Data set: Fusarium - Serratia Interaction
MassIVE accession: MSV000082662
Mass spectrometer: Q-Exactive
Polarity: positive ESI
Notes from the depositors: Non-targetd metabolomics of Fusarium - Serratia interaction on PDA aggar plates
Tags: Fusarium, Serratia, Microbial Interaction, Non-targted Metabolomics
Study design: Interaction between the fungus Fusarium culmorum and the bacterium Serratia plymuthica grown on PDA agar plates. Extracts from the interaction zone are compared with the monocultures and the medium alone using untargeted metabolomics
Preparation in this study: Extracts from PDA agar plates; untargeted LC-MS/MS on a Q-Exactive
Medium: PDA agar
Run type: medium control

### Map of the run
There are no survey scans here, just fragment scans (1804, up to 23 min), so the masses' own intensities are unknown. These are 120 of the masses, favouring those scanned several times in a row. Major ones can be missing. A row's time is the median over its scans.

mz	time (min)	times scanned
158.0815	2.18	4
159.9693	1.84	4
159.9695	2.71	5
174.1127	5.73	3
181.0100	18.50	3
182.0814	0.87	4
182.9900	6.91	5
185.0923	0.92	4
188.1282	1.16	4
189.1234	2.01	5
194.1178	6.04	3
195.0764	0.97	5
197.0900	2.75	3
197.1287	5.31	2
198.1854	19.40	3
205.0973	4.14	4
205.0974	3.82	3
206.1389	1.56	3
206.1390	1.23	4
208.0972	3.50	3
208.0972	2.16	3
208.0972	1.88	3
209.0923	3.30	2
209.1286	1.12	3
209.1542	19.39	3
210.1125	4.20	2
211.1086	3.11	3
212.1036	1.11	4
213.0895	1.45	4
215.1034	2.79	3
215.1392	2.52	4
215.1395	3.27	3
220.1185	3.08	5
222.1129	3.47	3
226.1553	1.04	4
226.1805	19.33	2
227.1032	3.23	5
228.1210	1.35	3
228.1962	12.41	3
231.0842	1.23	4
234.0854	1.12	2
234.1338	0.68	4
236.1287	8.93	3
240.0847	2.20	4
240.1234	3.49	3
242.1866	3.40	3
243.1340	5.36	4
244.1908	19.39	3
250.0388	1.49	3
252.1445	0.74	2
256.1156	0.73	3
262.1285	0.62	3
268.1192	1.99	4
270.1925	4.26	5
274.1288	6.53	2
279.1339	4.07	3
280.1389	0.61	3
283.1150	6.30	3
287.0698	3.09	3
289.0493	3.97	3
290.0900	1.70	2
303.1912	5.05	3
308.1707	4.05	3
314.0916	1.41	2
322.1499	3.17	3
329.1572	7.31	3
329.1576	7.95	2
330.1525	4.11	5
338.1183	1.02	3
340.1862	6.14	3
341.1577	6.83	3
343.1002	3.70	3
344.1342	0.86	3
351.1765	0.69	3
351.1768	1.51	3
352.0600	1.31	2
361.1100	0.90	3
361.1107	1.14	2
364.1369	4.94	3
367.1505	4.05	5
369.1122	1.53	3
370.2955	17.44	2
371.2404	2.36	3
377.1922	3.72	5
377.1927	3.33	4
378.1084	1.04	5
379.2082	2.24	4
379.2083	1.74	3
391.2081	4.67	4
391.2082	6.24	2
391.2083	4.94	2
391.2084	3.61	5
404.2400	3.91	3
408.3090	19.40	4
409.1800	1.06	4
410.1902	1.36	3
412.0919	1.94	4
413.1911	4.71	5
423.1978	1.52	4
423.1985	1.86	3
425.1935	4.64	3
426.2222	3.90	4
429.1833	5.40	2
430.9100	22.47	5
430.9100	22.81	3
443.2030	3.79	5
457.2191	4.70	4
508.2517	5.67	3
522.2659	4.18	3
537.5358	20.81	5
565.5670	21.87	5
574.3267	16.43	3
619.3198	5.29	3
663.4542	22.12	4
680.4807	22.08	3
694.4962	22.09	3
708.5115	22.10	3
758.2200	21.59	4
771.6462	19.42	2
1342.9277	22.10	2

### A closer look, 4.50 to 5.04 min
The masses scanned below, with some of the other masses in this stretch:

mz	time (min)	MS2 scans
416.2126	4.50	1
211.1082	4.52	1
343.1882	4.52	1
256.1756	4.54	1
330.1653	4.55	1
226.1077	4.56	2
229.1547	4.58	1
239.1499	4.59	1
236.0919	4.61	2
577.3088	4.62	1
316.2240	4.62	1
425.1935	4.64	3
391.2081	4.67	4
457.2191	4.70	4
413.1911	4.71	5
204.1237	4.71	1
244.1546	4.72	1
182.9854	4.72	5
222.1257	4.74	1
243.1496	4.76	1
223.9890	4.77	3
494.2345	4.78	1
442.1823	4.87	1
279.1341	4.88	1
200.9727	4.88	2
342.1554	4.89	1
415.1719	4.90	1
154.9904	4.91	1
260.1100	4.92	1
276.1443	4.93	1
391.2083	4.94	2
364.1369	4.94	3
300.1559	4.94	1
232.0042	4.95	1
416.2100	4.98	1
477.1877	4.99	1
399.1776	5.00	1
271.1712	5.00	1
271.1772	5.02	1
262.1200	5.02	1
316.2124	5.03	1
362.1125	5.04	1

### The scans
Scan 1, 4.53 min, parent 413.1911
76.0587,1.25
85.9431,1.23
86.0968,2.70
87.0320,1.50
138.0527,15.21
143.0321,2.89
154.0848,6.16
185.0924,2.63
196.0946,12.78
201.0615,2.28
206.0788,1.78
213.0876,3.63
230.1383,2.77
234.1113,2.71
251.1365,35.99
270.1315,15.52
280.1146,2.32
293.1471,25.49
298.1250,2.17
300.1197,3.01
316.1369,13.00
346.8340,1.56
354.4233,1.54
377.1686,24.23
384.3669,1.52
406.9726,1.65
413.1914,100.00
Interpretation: Ion formula probably C17H30N2NaO8+. Confidence 0.56.
Peak assignments:
  413.1914 = C17H30N2NaO8+ (precursor)
  316.1369 = C12H23NNaO7+ loss of C5H7NO
  298.1250 = C12H21NNaO6+ loss of C5H9NO2
  293.1471 = C13H22N2NaO4+ loss of C4H8O4
  280.1146 = C12H19NNaO5+ loss of C5H11NO3
  270.1315 = C11H21NNaO5+ loss of C6H9NO3
  251.1365 = C11H20N2NaO3+ loss of C6H10O5
  234.1113 = C11H17NNaO3+ loss of C6H13NO5
  230.1383 = C11H20NO4+ loss of C6H10NNaO4
  213.0876 = C9H13N2O4+
  206.0788 = C9H13NNaO3+
  201.0615 = C5H13O8+
  196.0946 = C8H15NNaO3+
  185.0924 = C8H13N2O3+
  154.0848 = C6H13NNaO2+
  143.0321 = C4H8NaO4+
  138.0527 = C5H9NNaO2+
  86.0968 = C5H12N+

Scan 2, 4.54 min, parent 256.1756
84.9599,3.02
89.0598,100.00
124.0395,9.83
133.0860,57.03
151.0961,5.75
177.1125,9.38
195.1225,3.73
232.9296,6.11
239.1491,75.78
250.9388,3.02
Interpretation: Best structure, with high confidence: pentaethylene glycol, OCCOCCOCCOCCOCCO (C10H22O6, [M+NH4]+). Confidence 0.91.
Structure candidates for C10H22O6 [M+NH4]+, most likely first:
  0.91 pentaethylene glycol, OCCOCCOCCOCCOCCO
  0.09 not listed
Peak assignments:
  239.1491 = C10H23O6+ loss of NH3
  177.1125 = C8H17O4+ (*CCOCCOCCOCCO)
  151.0961 = C6H15O4+ (*OCCOCCOCCO)
  133.0860 = C6H13O3+ (*CCOCCOCCO)
  89.0598 = C4H9O2+ (*CCOCCO)

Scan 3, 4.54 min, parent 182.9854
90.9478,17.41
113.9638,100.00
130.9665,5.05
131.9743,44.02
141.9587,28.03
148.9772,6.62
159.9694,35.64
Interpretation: Likely inorganic or metal-containing ion. Confidence 0.80.

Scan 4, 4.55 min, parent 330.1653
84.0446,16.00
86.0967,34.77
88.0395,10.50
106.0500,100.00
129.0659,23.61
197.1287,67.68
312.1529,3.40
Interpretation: Ion formula C14H24N3O6+; adduct and structure open. Confidence 1.00. Class: Carboxylic acids and derivatives.
Structure candidates, most likely first:
  0.12 Glu-Leu-Ser, CC(C)CC(NC(=O)C(N)CCC(=O)O)C(=O)NC(CO)C(=O)O as [M+H-H2O]+
  0.07 CC(C)CC(NC(=O)C1CCC(=O)N1)C(=O)NC(CO)C(=O)O as [M+H]+ (in silico)
  0.04 Glu-Ile-Ser, CCC(C)C(NC(=O)C(N)CCC(=O)O)C(=O)NC(CO)C(=O)O as [M+H-H2O]+
  0.77 not listed
Peak assignments:
  197.1287 = C10H17N2O2+ loss of C4H7NO4
  129.0659 = C5H9N2O2+
  106.0500 = C3H8NO3+
  88.0395 = C3H6NO2+
  86.0967 = C5H12N+
  84.0446 = C4H6NO+

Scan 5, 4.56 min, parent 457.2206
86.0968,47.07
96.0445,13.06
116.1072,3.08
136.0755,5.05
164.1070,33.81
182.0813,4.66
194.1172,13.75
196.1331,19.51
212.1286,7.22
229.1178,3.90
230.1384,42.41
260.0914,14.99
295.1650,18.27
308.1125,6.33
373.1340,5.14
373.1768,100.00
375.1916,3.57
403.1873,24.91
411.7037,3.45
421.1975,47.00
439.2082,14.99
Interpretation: C21H33N2O9+; most likely C21H32N2O9 as [M+H]+. No structure assigned. Confidence 0.81. Class: Carboxylic acids and derivatives.
Structure candidates for C21H32N2O9 [M+H]+, most likely first:
  0.09 CCC(C)C(NC1(CO)OCC(O)C(O)C1O)C(=O)NC(Cc1ccc(O)cc1)C(=O)O
  0.06 CC(C)CC(NCC(=O)C(O)C(O)C(O)CO)C(=O)NC(Cc1ccc(O)cc1)C(=O)O (in silico)
  0.04 CCC(C)C(NCC(=O)C(O)C(O)C(O)CO)C(=O)NC(Cc1ccc(O)cc1)C(=O)O (in silico)
  0.04 CCC(C)C(NCC1(O)OCC(O)C(O)C1O)C(=O)NC(Cc1ccc(O)cc1)C(=O)O (in silico)
  0.77 not listed
Peak assignments:
  439.2082 = C21H31N2O8+ loss of H2O
  421.1975 = C21H29N2O7+ loss of 2 H2O
  403.1873 = C21H27N2O6+ loss of 3 H2O
  373.1768 = C20H25N2O5+
  308.1125 = C15H18NO6+ loss of C6H15NO3
  295.1650 = C15H23N2O4+ loss of C6H10O5
  230.1384 = C11H20NO4+
  212.1286 = C11H18NO3+
  196.1331 = C11H18NO2+
  194.1172 = C11H16NO2+
  182.0813 = C9H12NO3+
  164.1070 = C10H14NO+
  136.0755 = C8H10NO+
  96.0445 = C5H6NO+
  86.0968 = C5H12N+

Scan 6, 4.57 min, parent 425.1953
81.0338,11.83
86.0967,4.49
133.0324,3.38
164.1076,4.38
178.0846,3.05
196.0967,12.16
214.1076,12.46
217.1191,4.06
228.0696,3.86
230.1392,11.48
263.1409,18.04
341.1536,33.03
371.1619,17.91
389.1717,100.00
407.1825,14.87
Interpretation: Ion formula probably C17H33N2O8S+.

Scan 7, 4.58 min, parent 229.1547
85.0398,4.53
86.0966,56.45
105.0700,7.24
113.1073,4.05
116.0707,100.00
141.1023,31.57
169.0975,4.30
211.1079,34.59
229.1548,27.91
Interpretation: Ion formula C11H21N2O3+; adduct and structure open. Confidence 0.98.
Peak assignments:
  229.1548 = C11H21N2O3+ (precursor)
  169.0975 = C8H13N2O2+ loss of C3H8O
  141.1023 = C7H13N2O+ loss of C4H8O2
  116.0707 = C5H10NO2+ loss of C6H11NO
  113.1073 = C6H13N2+ loss of C5H8O3
  105.0700 = C8H9+
  86.0966 = C5H12N+ loss of C6H9NO3
  85.0398 = C3H5N2O+ loss of C8H16O2

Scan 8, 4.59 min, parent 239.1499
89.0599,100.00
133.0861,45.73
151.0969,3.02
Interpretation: Elutes with scan 2, and together they fit one molecule, C10H22O6, as [M+NH4]+ there and [M+H]+ here. [M+H]+ of C10H22O6, probably pentaethylene glycol, OCCOCCOCCOCCOCCO. Confidence 0.90. Class: Organooxygen compounds.
Structure candidates for C10H22O6 [M+H]+, most likely first:
  0.90 pentaethylene glycol, OCCOCCOCCOCCOCCO
  0.10 not listed
Peak assignments:
  133.0861 = C6H13O3+ (*CCOCCOCCO)
  89.0599 = C4H9O2+ (*CCOCCO)

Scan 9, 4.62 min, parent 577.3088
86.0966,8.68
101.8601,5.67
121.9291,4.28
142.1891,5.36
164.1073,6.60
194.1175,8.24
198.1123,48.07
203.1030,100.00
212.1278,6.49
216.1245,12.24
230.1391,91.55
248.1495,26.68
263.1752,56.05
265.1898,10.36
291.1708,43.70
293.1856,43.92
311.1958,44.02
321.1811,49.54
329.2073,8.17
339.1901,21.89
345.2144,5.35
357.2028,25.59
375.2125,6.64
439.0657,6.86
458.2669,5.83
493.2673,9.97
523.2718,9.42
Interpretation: Candidate ion formulas, none certain: C25H45N4O11+ 0.13. Low-mass fragments fit 164.1073 C10H14NO+, 86.0966 C5H12N+.

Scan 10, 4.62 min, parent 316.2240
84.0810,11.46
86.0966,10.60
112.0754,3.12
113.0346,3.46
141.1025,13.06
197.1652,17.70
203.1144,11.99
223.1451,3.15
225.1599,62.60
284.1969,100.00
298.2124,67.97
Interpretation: Ion formula probably C15H30N3O4+. Confidence 0.51.
Peak assignments:
  298.2124 = C15H28N3O3+ loss of H2O
  284.1969 = C14H26N3O3+ loss of CH4O
  225.1599 = C12H21N2O2+ loss of C3H9NO2
  197.1652 = C11H21N2O+ loss of C4H9NO3
  141.1025 = C7H13N2O+ loss of C8H17NO3
  86.0966 = C5H12N+
  84.0810 = C5H10N+

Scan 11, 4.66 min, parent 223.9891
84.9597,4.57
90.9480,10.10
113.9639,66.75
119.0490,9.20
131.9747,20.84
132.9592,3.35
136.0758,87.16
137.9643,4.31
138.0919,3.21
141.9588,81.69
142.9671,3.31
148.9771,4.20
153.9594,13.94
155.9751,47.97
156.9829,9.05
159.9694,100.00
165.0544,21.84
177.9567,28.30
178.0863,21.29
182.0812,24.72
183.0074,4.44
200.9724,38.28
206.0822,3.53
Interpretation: Likely inorganic or metal-containing ion. Confidence 0.80.

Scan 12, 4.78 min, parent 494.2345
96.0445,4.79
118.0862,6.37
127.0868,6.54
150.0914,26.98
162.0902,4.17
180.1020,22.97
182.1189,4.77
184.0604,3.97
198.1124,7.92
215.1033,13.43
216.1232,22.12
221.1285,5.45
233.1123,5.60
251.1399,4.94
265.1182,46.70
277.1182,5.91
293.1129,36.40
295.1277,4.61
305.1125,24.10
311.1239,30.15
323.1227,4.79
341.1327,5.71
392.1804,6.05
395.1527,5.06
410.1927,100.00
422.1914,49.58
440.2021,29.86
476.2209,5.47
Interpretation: Ion formula probably C20H36N3O11+. A better scan would help confirm this. Confidence 0.69.
Peak assignments:
  440.2021 = C20H30N3O8+ loss of 3 H2O
  422.1914 = C20H28N3O7+
  410.1927 = C19H28N3O7+
  392.1804 = C19H26N3O6+
  265.1182 = C13H17N2O4+
  251.1399 = C13H19N2O3+
  233.1123 = C9H17N2O5+
  221.1285 = C12H17N2O2+
  216.1232 = C10H18NO4+
  215.1033 = C9H15N2O4+
  198.1124 = C10H16NO3+
  180.1020 = C10H14NO2+
  150.0914 = C9H12NO+
  127.0868 = C6H11N2O+
  118.0862 = C5H12NO2+
  96.0445 = C5H6NO+

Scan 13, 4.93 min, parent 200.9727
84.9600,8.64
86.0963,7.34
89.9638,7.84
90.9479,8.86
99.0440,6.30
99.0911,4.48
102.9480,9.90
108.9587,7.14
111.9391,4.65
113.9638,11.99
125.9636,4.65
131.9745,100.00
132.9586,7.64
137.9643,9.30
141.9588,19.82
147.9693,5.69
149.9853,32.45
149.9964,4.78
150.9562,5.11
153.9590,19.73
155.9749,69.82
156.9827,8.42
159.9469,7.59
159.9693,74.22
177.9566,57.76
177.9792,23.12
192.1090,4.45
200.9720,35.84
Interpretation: Likely inorganic or metal-containing ion. Confidence 0.80.

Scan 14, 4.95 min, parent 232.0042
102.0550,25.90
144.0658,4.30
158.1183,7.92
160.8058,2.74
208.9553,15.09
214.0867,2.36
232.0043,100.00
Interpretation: No annotation.

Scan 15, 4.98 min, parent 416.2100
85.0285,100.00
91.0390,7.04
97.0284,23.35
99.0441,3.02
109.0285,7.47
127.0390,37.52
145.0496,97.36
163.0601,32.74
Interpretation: Candidate ion formulas, none certain: C20H34NO6S+ 0.41. Low-mass fragments fit 127.0390 C6H7O3+, 109.0285 C6H5O2+, 97.0284 C5H5O2+, 91.0390 C3H7O3+, 85.0285 C4H5O2+.

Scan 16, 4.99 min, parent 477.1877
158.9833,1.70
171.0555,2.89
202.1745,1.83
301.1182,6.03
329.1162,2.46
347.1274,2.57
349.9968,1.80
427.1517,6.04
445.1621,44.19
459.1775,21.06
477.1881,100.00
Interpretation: Candidate ion formulas, none certain: C23H29N2O9+ 0.87. Top candidate: [M+H]+ of C23H28N2O9. If C23H29N2O9+: fragment formulas: 459.1775 C23H27N2O8+, 445.1621 C22H25N2O8+, 427.1517 C22H23N2O7+, 347.1274 C22H19O4+, 329.1162 C22H17O3+, 301.1182 C16H17N2O4+, 171.0555 C10H7N2O+. Neutral losses: H2O to 459.1775, CH4O to 445.1621.

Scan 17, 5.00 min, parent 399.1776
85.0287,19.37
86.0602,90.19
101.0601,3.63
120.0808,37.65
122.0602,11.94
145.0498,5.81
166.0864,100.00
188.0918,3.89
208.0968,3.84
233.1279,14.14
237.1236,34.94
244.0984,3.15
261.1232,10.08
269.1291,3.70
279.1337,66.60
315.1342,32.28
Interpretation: Candidate ion formulas, none certain: C18H27N2O8+ 0.11. Neutral losses: C6H10O5 to 237.1236. Low-mass fragments fit 122.0602 C7H8NO+, 120.0808 C8H10N+, 86.0602 C4H8NO+, 85.0287 C4H5O2+.

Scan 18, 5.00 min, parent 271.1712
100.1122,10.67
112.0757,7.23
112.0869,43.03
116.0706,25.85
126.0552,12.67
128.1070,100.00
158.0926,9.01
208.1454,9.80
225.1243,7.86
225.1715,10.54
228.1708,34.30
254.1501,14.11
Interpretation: Low-mass fragments fit 112.0869 C5H10N3+.

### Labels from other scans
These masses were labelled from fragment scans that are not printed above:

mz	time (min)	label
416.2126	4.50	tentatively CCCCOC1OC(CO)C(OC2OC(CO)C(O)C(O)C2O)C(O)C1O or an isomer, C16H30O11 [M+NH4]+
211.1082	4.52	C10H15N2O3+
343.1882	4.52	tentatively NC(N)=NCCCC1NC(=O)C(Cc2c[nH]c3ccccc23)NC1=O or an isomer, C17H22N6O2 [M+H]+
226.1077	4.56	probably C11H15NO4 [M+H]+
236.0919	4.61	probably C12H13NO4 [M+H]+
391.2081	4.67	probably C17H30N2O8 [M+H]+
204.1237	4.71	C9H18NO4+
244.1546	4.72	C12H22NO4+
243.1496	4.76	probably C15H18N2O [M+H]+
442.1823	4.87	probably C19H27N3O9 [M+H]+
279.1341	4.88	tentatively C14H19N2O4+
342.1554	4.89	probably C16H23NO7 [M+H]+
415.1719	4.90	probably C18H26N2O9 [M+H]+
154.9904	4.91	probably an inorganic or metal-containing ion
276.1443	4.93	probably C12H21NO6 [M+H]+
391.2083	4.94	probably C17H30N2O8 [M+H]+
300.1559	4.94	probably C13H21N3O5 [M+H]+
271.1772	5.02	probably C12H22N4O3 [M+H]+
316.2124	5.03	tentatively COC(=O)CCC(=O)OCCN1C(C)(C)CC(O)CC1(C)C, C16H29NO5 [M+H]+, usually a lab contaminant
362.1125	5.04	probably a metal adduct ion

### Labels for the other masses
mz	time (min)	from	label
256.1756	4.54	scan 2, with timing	probably [M+NH4]+ of the molecule that gives 239.1499 (likely pentaethylene glycol), usually a lab contaminant
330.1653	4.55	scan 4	C14H24N3O6+
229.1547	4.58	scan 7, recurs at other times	C11H21N2O3+ (perhaps background, or a peak's tail)
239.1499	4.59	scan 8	likely pentaethylene glycol, C10H22O6 [M+H]+, usually a lab contaminant
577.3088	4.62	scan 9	unlabelled
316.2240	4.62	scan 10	tentatively C15H30N3O4+
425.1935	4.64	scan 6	tentatively C17H33N2O8S+
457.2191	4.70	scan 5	probably C21H32N2O9 [M+H]+
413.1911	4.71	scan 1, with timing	probably [M+Na]+ of the molecule that gives 391.2081 (C17H30N2O8)
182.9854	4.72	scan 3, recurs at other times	probably an inorganic or metal-containing ion (perhaps background, or a peak's tail)
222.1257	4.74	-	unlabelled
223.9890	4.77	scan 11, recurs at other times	probably an inorganic or metal-containing ion (perhaps background, or a peak's tail)
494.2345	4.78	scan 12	tentatively C20H36N3O11+
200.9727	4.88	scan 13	probably an inorganic or metal-containing ion
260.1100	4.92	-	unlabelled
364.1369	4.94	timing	probably [M+Na]+ of the molecule that gives 342.1554 (C16H23NO7)
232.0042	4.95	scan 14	unlabelled
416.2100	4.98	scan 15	unlabelled
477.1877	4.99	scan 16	unlabelled
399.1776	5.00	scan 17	unlabelled
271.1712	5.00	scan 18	unlabelled
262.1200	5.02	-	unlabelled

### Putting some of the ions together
- At 4.59 min, 2 masses probably come from one molecule, likely pentaethylene glycol (C10H22O6), usually a lab contaminant: 239.1499 [M+H]+ and 256.1756 [M+NH4]+.
- At 4.67 min, 2 masses probably come from one molecule, C17H30N2O8: 391.2081 [M+H]+ and 413.1911 [M+Na]+.
- At 4.89 min, 2 masses probably come from one molecule, C16H23NO7: 342.1554 [M+H]+ and 364.1369 [M+Na]+.